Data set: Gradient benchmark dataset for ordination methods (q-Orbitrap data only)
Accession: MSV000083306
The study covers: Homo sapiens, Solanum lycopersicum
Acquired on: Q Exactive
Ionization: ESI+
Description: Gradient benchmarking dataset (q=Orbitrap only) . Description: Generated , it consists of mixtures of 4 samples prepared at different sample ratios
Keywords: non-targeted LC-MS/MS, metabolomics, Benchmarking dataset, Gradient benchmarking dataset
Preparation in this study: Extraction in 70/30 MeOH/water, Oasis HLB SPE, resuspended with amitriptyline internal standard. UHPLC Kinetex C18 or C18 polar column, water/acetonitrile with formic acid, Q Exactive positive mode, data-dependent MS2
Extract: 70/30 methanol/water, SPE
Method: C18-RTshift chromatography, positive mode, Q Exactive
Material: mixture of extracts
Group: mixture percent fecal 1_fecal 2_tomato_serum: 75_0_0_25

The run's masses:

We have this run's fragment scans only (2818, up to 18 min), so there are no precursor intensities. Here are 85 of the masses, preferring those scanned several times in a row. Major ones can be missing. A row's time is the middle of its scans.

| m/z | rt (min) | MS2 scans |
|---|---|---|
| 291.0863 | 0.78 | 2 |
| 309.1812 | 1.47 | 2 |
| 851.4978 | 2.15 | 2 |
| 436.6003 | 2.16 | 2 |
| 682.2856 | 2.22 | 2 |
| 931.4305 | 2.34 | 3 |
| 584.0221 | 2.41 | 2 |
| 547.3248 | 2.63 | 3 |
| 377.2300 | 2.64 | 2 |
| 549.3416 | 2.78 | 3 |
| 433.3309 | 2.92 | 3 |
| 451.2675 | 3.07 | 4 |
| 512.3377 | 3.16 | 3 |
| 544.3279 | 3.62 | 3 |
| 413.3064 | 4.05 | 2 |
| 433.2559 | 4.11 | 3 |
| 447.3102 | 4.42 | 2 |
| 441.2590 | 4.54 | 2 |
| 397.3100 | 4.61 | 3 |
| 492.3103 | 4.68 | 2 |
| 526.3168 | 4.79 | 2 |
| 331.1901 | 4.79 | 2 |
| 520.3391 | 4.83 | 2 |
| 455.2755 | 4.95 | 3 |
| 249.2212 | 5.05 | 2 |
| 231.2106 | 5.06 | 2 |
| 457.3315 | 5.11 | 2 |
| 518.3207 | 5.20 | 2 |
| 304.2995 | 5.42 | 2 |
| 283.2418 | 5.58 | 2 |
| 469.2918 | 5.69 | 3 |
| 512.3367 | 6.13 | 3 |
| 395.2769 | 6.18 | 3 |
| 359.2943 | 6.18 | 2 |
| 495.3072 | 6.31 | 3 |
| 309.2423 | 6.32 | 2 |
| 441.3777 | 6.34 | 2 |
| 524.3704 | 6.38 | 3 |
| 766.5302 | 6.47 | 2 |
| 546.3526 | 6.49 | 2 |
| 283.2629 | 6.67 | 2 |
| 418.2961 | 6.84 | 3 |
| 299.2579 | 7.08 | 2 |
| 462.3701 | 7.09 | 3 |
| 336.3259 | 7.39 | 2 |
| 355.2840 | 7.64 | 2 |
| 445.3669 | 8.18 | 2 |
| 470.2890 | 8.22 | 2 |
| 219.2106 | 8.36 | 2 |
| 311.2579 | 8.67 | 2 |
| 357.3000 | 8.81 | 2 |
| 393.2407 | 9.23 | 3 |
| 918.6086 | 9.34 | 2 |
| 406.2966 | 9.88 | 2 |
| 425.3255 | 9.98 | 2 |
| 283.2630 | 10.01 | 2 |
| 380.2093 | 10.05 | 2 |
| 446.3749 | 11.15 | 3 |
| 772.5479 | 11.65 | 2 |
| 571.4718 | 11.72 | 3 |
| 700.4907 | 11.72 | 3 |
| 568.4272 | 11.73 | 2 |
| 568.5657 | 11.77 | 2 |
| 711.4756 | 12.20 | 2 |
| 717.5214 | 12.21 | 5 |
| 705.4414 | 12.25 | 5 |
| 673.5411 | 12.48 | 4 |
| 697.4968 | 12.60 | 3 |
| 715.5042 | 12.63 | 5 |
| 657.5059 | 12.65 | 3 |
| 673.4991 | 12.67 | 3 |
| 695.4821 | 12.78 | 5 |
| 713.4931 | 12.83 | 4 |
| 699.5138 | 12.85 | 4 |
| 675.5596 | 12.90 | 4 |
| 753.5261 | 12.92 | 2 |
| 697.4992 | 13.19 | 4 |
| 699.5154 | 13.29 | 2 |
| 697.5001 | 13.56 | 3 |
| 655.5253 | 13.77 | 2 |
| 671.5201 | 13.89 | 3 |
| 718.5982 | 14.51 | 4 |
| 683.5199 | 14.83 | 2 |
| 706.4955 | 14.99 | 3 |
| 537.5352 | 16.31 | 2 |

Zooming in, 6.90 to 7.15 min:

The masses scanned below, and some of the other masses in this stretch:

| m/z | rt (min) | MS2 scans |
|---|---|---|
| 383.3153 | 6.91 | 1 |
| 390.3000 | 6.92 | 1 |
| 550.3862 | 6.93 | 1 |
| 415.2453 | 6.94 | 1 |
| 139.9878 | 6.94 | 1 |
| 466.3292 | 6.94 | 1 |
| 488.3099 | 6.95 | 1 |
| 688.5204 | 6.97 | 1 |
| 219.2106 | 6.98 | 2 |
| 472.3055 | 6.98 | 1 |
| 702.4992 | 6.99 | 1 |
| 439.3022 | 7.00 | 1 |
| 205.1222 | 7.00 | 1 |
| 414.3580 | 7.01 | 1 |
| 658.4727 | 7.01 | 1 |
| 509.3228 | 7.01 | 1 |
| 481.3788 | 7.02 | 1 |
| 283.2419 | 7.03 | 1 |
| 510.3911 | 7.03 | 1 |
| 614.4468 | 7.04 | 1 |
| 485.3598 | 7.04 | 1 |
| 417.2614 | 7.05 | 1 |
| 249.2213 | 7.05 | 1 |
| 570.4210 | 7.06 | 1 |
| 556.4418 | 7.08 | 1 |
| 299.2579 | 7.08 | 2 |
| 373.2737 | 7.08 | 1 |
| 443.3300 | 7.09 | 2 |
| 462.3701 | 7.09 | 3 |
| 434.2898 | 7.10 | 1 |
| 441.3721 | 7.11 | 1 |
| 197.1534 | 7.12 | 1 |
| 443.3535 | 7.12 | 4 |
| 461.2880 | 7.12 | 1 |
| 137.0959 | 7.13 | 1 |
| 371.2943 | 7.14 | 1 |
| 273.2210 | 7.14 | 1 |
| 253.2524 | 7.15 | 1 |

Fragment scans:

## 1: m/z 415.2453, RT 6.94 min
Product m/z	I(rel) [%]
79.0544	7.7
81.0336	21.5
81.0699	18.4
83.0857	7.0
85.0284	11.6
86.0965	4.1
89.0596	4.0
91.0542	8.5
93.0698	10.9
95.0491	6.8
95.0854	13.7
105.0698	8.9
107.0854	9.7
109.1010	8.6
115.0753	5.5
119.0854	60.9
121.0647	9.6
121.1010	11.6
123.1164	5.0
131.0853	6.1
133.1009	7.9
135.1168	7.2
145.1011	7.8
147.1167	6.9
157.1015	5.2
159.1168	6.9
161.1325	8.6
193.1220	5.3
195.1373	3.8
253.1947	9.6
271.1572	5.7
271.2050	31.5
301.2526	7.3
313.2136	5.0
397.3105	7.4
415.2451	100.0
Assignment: C23H36NaO5+; most likely C23H36O5 as [M+Na]+. No structure assigned. This scan alone may not settle the call.
Fragment ions:
  79.0544 C6H7+
  81.0336 C5H5O+
  81.0699 C6H9+
  83.0857 C6H11+
  85.0284 C4H5O2+
  91.0542 C7H7+
  93.0698 C7H9+
  95.0491 C6H7O+
  95.0854 C7H11+
  105.0698 C8H9+
  107.0854 C8H11+
  109.1010 C8H13+
  115.0753 C6H11O2+
  119.0854 C9H11+
  121.0647 C8H9O+
  131.0853 C10H11+
  145.1011 C11H13+
  147.1167 C11H15+
  157.1015 C12H13+
  159.1168 C12H15+
  161.1325 C12H17+
  193.1220 C12H17O2+
  195.1373 C12H19O2+
  253.1947 C19H25+
  271.2050 C19H27O+ (loss of C4H9NaO4)
  301.2526 C21H33O+ (loss of C2H3NaO4)
  313.2136 C19H30NaO2+ (loss of C4H6O3)
  415.2451 C23H36NaO5+ precursor

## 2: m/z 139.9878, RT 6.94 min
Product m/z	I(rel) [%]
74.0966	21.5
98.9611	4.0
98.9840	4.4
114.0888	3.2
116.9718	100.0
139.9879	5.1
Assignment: Reads as inorganic or metal-containing ion.

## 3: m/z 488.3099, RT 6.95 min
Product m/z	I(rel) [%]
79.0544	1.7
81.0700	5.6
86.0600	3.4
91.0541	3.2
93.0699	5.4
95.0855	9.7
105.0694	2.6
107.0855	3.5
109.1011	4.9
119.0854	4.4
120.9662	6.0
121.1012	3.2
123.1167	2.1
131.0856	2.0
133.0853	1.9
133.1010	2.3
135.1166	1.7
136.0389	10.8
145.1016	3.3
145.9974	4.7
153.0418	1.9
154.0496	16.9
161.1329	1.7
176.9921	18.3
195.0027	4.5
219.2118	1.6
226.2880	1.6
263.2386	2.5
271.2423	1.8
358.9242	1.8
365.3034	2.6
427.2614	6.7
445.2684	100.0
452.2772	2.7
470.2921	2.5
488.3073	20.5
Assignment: Tentatively the lipid LPE O-18:1 (C23H48NO6P, [M+Na]+).
Fragment ions:
  81.0700 C6H9+
  93.0699 C7H9+
  95.0855 C7H11+
  109.1011 C8H13+
  119.0854 C9H11+
  136.0389 C7H6NO2+
  145.9974 C2H6NNaO3P+
  154.0496 C7H8NO3+
  176.9921 C3H7NaO5P+
  195.0027 C3H9NaO6P+
  445.2684 C21H43NaO6P+ (loss of C2H5N)
  488.3073 C23H48NNaO6P+ precursor

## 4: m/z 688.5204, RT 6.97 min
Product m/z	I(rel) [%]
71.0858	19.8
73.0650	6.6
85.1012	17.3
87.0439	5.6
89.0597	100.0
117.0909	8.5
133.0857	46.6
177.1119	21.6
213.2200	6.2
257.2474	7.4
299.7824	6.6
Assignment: [M+NH4]+ of C34H70O12; a weak lead is CCCCCCCCCCCCOCCOCCOCCOCCOCCOCCOCCOCCOCCOCCOCCO or something close to it. Likely class: Organooxygen compounds.
Fragment ions:
  71.0858 C5H11+
  73.0650 C4H9O+
  85.1012 C6H13+
  87.0439 C4H7O2+
  89.0597 C4H9O2+
  117.0909 C6H13O2+
  177.1119 C8H17O4+
  257.2474 C16H33O2+

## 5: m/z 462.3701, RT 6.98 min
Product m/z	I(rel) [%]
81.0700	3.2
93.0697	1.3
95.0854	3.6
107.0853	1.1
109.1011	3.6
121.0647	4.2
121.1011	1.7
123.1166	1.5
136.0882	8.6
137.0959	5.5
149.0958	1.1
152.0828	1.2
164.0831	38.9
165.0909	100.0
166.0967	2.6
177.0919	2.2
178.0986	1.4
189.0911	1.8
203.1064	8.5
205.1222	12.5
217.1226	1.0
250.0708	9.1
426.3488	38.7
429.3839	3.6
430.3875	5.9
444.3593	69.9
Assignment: Precursor loses H2O to 444.3593, 2 H2O to 426.3488. Formula candidates: C25H53NO4P+, score 0.87; C27H48N3O3+, score 0.09. The first would be C25H52NO4P as [M+H]+. Under C25H53NO4P+: assigned ions: 444.3593 C25H51NO3P+, 137.0959 C9H13O+, 121.0647 C8H9O+. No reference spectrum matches.

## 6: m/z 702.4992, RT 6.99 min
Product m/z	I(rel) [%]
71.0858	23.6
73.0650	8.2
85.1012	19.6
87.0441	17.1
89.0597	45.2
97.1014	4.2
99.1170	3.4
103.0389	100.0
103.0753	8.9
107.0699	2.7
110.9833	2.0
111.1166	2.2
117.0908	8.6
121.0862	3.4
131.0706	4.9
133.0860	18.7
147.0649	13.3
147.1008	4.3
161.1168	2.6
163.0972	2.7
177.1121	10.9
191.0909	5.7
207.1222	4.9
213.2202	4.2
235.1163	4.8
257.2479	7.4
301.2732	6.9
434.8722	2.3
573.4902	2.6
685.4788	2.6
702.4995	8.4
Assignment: [M+NH4]+ of C34H68O13; a weak lead is CCCCCCCCCCCCOCCOCCOCCOCCOCCOCCOCCOCCOCCOCCOCC(=O)O or something close to it.
Fragment ions:
  71.0858 C5H11+
  73.0650 C4H9O+
  85.1012 C6H13+
  87.0441 C4H7O2+
  89.0597 C4H9O2+
  97.1014 C7H13+
  103.0389 C4H7O3+
  103.0753 C5H11O2+
  117.0908 C6H13O2+
  131.0706 C6H11O3+
  147.0649 C6H11O4+
  147.1008 C7H15O3+
  177.1121 C8H17O4+
  191.0909 C8H15O5+
  207.1222 C9H19O5+
  213.2202 C14H29O+
  257.2479 C16H33O2+
  301.2732 C18H37O3+
  702.4995 C34H72NO13+ precursor
Possible structures for C34H68O13 [M+NH4]+ (probability):
  CCCCCCCCCCCCOCCOCCOCCOCCOCCOCCOCCOCCOCCOCCOCC(=O)O 0.36
  not listed 0.64

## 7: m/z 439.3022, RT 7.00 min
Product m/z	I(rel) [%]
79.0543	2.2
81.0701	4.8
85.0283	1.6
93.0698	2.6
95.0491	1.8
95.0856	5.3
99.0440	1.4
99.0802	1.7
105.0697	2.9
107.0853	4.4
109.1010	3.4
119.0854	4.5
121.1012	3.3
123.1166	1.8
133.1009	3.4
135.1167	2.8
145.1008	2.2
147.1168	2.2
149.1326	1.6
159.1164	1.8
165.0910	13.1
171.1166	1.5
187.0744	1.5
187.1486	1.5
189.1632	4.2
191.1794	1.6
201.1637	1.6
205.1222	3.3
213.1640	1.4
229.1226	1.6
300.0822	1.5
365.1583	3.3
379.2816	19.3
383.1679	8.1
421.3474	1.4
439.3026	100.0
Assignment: Precursor loses C2H4O2 to 379.2816. Low-mass fragments fit 171.1166 C13H15+, 165.0910 C10H13O2+, 159.1164 C12H15+, 149.1326 C11H17+, 147.1168 C11H15+, 145.1008 C11H13+, 119.0854 C9H11+, 109.1010 C8H13+, 107.0853 C8H11+, 105.0697 C8H9+, 99.0802 C6H11O+, 99.0440 C5H7O2+, 95.0856 C7H11+, 95.0491 C6H7O+, 93.0698 C7H9+, 85.0283 C4H5O2+, 81.0701 C6H9+, 79.0543 C6H7+. No formula scored well. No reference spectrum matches.

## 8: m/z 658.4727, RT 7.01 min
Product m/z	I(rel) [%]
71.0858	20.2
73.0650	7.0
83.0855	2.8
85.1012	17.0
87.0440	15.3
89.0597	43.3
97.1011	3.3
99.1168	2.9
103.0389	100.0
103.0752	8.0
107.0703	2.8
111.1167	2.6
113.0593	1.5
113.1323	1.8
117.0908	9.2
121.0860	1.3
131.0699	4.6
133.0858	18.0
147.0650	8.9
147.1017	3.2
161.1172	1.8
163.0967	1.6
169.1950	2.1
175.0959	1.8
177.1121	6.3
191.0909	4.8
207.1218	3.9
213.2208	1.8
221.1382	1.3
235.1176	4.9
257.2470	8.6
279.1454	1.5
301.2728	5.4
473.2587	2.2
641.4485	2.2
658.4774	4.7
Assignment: [M+NH4]+ of C32H64O12; a weak lead is CCCCCCCCCCCCOCCOCCOCCOCCOCCOCCOCCOCCOCCOCC(=O)O or something close to it. Likely class: Carboxylic acids and derivatives.
Fragment ions:
  71.0858 C5H11+
  73.0650 C4H9O+
  85.1012 C6H13+
  87.0440 C4H7O2+
  89.0597 C4H9O2+
  103.0389 C4H7O3+
  103.0752 C5H11O2+
  117.0908 C6H13O2+
  131.0699 C6H11O3+
  147.0650 C6H11O4+
  177.1121 C8H17O4+
  191.0909 C8H15O5+
  235.1176 C10H19O6+
  257.2470 C16H33O2+
  301.2728 C18H37O3+
  658.4774 C32H68NO12+ precursor

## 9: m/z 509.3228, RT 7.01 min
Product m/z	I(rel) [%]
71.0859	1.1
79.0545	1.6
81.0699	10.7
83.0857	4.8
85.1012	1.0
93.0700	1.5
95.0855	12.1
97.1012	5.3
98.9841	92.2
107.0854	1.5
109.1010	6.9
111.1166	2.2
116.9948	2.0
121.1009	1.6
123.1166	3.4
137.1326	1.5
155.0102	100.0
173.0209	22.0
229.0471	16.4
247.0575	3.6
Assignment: Tentatively the lipid LPG O-19:2 (C25H49O8P, [M+H]+).
Fragment ions:
  81.0699 C6H9+
  83.0857 C6H11+
  95.0855 C7H11+
  97.1012 C7H13+
  98.9841 H4O4P+
  109.1010 C8H13+
  155.0102 C3H8O5P+
  173.0209 C3H10O6P+
  229.0471 C6H14O7P+

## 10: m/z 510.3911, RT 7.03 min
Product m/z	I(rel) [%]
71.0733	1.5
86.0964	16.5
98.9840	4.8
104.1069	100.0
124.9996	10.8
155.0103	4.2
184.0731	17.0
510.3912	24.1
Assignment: Likely the lipid LPC O-18:0 (C26H56NO6P, [M+H]+).
Fragment ions:
  86.0964 C5H12N+
  98.9840 H4O4P+
  104.1069 C5H14NO+
  124.9996 C2H6O4P+
  155.0103 C3H8O5P+
  184.0731 C5H15NO4P+
  510.3912 C26H57NO6P+ precursor

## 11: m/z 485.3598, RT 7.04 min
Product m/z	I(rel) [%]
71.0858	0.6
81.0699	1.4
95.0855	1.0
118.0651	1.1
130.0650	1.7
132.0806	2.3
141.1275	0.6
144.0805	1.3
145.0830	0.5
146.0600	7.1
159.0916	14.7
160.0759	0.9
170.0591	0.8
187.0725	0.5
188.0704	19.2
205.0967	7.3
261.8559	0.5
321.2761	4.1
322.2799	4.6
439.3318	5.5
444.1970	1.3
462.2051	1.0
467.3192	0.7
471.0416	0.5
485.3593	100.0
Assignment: Low-mass fragments fit 159.0916 C10H11N2+, 144.0805 C10H10N+, 132.0806 C9H10N+, 130.0650 C9H8N+, 118.0651 C8H8N+, 95.0855 C7H11+, 81.0699 C6H9+. Possible markers: 159.0916 (tryptophan immonium). Formula candidates: C27H45N6O2+, score 0.14. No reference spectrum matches.

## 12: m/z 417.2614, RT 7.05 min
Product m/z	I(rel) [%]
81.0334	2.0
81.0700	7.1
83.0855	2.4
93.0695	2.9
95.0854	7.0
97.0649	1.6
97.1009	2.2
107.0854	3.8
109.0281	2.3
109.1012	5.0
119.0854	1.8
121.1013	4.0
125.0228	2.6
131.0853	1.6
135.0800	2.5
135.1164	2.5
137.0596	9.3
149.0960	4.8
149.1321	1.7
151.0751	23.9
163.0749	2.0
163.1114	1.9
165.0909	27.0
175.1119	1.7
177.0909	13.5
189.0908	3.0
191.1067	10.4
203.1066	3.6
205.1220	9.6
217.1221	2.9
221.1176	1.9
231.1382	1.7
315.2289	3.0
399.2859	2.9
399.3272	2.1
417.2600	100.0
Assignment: Low-mass fragments fit 163.1114 C11H15O+, 149.1321 C11H17+, 149.0960 C10H13O+, 135.0800 C9H11O+, 131.0853 C10H11+, 125.0228 C6H5O3+, 119.0854 C9H11+, 109.1012 C8H13+, 109.0281 C6H5O2+, 107.0854 C8H11+, 97.1009 C7H13+, 97.0649 C6H9O+, 95.0854 C7H11+, 93.0695 C7H9+, 83.0855 C6H11+, 81.0700 C6H9+, 81.0334 C5H5O+. Formula candidates: C23H38NaO5+, score 0.16. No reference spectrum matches.

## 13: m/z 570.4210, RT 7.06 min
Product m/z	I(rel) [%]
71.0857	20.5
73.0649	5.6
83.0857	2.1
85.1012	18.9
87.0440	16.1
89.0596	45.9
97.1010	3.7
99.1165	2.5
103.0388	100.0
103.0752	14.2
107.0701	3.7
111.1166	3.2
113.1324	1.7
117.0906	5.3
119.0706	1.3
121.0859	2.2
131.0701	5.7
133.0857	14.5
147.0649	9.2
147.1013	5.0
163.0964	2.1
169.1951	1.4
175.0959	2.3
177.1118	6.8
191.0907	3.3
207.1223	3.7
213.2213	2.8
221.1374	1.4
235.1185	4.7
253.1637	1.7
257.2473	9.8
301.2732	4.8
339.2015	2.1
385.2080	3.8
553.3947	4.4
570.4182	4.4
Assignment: [M+NH4]+ of C28H56O10; a weak lead is CCCCCCCCCCCCOCCOCCOCCOCCOCCOCCOCCOCC(=O)O or something close to it. Likely class: Carboxylic acids and derivatives.
Fragment ions:
  71.0857 C5H11+
  73.0649 C4H9O+
  85.1012 C6H13+
  87.0440 C4H7O2+
  89.0596 C4H9O2+
  103.0388 C4H7O3+
  103.0752 C5H11O2+
  117.0906 C6H13O2+
  131.0701 C6H11O3+
  147.0649 C6H11O4+
  147.1013 C7H15O3+
  177.1118 C8H17O4+
  257.2473 C16H33O2+
  301.2732 C18H37O3+
  553.3947 C28H57O10+ (loss of NH3)
  570.4182 C28H60NO10+ precursor
Possible structures for C28H56O10 [M+NH4]+ (probability):
  CCCCCCCCCCCCOCCOCCOCCOCCOCCOCCOCCOCC(=O)O 0.39
  not listed 0.61

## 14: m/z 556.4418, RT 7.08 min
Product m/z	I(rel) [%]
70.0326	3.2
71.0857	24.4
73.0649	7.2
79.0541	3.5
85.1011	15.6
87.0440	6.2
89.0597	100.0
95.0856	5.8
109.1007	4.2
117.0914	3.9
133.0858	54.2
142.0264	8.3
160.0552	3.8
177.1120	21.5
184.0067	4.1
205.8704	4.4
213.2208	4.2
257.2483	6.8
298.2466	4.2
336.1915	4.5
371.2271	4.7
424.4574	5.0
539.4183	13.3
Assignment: [M+NH4]+ of C28H58O9; a weak lead is Octaethylene glycol monododecyl ether, CCCCCCCCCCCCOCCOCCOCCOCCOCCOCCOCCOCCO or something close to it. Likely class: Organooxygen compounds.
Fragment ions:
  71.0857 C5H11+
  73.0649 C4H9O+
  85.1011 C6H13+
  87.0440 C4H7O2+
  89.0597 C4H9O2+
  95.0856 C7H11+
  109.1007 C8H13+
  177.1120 C8H17O4+
  213.2208 C14H29O+
  371.2271 C16H35O9+ (loss of C12H27N)
Possible structures for C28H58O9 [M+NH4]+ (probability):
  Octaethylene glycol monododecyl ether, CCCCCCCCCCCCOCCOCCOCCOCCOCCOCCOCCOCCO 0.34
  not listed 0.66

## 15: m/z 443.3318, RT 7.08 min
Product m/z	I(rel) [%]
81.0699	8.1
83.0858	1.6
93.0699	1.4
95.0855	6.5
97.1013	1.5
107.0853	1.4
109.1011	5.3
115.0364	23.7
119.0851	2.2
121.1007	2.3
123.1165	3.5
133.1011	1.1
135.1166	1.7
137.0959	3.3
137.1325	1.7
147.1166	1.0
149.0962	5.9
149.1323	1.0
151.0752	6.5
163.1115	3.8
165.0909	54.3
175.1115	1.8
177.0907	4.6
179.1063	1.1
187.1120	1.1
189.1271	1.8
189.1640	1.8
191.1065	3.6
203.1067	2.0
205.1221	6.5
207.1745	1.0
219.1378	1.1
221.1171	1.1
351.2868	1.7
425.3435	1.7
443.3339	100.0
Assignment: Low-mass fragments fit 163.1115 C11H15O+, 149.0962 C10H13O+, 137.0959 C9H13O+, 109.1011 C8H13+, 95.0855 C7H11+, 81.0699 C6H9+. No formula scored well. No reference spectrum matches.

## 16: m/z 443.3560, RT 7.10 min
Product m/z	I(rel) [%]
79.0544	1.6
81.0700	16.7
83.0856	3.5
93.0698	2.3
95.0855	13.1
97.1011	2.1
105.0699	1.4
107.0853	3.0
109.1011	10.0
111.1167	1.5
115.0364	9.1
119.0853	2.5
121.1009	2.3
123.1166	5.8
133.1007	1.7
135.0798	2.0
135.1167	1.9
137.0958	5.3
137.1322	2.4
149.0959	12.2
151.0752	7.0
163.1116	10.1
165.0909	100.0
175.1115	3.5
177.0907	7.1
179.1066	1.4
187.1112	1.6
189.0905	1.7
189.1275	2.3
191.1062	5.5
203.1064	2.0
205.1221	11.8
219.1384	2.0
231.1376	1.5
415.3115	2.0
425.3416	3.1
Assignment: Low-mass fragments fit 163.1116 C11H15O+, 149.0959 C10H13O+, 137.0958 C9H13O+, 109.1011 C8H13+, 95.0855 C7H11+, 81.0700 C6H9+. Formula candidates: C26H51O3S+, score 0.23. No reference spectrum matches.

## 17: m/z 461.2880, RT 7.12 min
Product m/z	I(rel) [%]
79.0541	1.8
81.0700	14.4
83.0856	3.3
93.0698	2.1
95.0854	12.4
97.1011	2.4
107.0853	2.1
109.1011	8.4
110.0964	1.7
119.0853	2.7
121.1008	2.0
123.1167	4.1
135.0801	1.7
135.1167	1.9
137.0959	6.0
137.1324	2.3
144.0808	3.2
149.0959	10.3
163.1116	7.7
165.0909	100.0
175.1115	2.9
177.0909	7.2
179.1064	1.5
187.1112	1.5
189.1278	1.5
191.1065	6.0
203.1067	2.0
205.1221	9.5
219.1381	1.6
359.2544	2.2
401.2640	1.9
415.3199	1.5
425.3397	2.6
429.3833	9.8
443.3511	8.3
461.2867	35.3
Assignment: Low-mass fragments fit 163.1116 C11H15O+, 149.0959 C10H13O+, 137.0959 C9H13O+, 109.1011 C8H13+, 95.0854 C7H11+, 81.0700 C6H9+. Formula candidates: C27H41O6+, score 0.10. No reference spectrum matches.

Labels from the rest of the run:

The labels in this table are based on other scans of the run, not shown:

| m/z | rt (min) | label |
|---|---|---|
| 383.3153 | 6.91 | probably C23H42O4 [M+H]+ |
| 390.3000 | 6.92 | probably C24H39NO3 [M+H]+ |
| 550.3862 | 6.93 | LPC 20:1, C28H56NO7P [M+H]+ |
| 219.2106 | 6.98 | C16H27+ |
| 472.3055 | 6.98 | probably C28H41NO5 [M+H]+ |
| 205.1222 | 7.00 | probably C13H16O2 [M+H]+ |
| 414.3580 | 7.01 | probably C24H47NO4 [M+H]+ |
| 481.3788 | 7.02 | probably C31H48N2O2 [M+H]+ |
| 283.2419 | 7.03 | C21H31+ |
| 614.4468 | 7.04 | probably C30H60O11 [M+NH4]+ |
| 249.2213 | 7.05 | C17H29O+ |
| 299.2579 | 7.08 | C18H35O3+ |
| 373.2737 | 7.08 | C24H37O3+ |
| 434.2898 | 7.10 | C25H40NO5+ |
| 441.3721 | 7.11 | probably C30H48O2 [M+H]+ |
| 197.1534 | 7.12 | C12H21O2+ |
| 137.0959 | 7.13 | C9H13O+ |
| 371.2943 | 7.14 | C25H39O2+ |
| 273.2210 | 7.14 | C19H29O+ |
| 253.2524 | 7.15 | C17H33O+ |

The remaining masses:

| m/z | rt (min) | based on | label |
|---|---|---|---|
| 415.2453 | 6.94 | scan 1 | probably C23H36O5 [M+Na]+ |
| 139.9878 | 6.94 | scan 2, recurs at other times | probably an inorganic or metal-containing ion (perhaps background, or a peak's tail) |
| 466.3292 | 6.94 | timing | probably [M+H]+ of the molecule that gives 488.3099 (tentatively LPE O-18:1) |
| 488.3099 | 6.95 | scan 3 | tentatively LPE O-18:1, C23H48NO6P [M+Na]+ |
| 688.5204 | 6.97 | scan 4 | tentatively CCCCCCCCCCCCOCCOCCOCCOCCOCCOCCOCCOCCOCCOCCOCCO or an isomer, C34H70O12 [M+NH4]+, usually a lab contaminant |
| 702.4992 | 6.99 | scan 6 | tentatively CCCCCCCCCCCCOCCOCCOCCOCCOCCOCCOCCOCCOCCOCCOCC(=O)O or an isomer, C34H68O13 [M+NH4]+, usually a lab contaminant |
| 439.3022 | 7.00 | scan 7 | no label |
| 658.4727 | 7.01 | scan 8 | tentatively CCCCCCCCCCCCOCCOCCOCCOCCOCCOCCOCCOCCOCCOCC(=O)O or an isomer, C32H64O12 [M+NH4]+, usually a lab contaminant |
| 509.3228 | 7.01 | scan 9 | tentatively LPG O-19:2, C25H49O8P [M+H]+ |
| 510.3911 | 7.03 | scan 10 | likely LPC O-18:0, C26H56NO6P [M+H]+ |
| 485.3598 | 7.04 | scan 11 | no label |
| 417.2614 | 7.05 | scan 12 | no label |
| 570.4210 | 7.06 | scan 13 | tentatively CCCCCCCCCCCCOCCOCCOCCOCCOCCOCCOCCOCC(=O)O or an isomer, C28H56O10 [M+NH4]+, usually a lab contaminant |
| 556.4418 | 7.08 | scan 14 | tentatively Octaethylene glycol monododecyl ether or an isomer, C28H58O9 [M+NH4]+, usually a lab contaminant |
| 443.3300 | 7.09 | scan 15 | no label |
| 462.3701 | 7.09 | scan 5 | no label |
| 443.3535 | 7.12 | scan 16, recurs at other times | no label (perhaps background, or a peak's tail) |
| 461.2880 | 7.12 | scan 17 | no label |

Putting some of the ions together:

- At 6.95 min, 2 masses probably come from one molecule, tentatively LPE O-18:1 (C23H48NO6P): 488.3099 [M+Na]+ and 466.3292 [M+H]+.